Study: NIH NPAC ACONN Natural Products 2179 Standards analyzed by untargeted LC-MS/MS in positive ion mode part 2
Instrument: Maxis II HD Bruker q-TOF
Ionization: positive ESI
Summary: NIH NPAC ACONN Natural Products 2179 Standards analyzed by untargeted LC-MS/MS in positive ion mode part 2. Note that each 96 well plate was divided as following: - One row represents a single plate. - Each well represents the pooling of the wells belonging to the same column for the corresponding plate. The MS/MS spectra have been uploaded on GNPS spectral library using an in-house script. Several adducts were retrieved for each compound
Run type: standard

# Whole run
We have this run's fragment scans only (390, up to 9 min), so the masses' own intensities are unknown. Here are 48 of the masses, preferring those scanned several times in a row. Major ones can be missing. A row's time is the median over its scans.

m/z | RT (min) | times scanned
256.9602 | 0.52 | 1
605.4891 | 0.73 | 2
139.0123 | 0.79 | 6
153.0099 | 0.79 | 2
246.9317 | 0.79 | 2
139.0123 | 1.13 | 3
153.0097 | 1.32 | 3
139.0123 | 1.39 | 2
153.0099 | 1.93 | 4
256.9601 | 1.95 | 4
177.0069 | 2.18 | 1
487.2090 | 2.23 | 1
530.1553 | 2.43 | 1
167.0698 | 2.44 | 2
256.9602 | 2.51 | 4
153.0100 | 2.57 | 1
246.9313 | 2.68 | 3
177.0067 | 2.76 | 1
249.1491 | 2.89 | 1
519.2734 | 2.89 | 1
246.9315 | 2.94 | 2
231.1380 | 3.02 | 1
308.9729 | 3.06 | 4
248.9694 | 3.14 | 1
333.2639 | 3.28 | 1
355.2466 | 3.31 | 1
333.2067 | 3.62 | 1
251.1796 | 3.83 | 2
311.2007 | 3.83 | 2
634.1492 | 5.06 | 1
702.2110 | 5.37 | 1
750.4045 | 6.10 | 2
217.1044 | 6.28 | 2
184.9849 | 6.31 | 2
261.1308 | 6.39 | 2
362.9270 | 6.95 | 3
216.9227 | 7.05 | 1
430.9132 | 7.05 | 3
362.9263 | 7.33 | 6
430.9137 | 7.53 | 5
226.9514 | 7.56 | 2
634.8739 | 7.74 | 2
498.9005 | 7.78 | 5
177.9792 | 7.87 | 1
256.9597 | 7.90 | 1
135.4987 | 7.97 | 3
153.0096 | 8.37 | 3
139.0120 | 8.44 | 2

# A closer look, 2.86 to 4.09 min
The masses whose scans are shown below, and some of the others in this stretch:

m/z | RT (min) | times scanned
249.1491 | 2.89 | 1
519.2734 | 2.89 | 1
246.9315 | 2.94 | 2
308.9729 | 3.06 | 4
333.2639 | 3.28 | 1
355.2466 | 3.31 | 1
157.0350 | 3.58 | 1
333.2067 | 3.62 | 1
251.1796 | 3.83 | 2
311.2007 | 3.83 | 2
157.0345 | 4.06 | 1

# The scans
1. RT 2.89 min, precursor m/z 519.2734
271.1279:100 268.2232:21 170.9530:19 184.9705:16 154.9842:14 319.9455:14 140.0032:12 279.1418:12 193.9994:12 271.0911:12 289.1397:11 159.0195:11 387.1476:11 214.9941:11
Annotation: Composition C30H40NaO6+; not identified further. Another ion of the same compound would help confirm this. (p = 0.92)

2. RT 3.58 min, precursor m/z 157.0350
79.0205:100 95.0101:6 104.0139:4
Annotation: Composition C4H13O2S2+; not identified further. (p = 0.97)

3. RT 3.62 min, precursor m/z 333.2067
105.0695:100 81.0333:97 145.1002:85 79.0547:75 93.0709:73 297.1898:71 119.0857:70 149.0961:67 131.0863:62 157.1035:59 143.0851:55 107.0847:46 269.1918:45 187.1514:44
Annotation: Composition C20H29O4+; not identified further. (p = 1.00)

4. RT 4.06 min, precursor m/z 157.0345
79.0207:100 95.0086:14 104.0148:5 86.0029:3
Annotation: Composition C4H13O2S2+; not identified further. (p = 0.97)

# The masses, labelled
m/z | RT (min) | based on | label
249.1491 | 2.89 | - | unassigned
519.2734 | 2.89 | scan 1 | probably C30H40NaO6+
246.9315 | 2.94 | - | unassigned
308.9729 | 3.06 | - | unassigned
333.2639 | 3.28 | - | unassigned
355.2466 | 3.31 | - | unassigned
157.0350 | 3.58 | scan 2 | C4H13O2S2+
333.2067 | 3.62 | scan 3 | C20H29O4+
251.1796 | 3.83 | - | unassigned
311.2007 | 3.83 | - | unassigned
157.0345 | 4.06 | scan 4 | C4H13O2S2+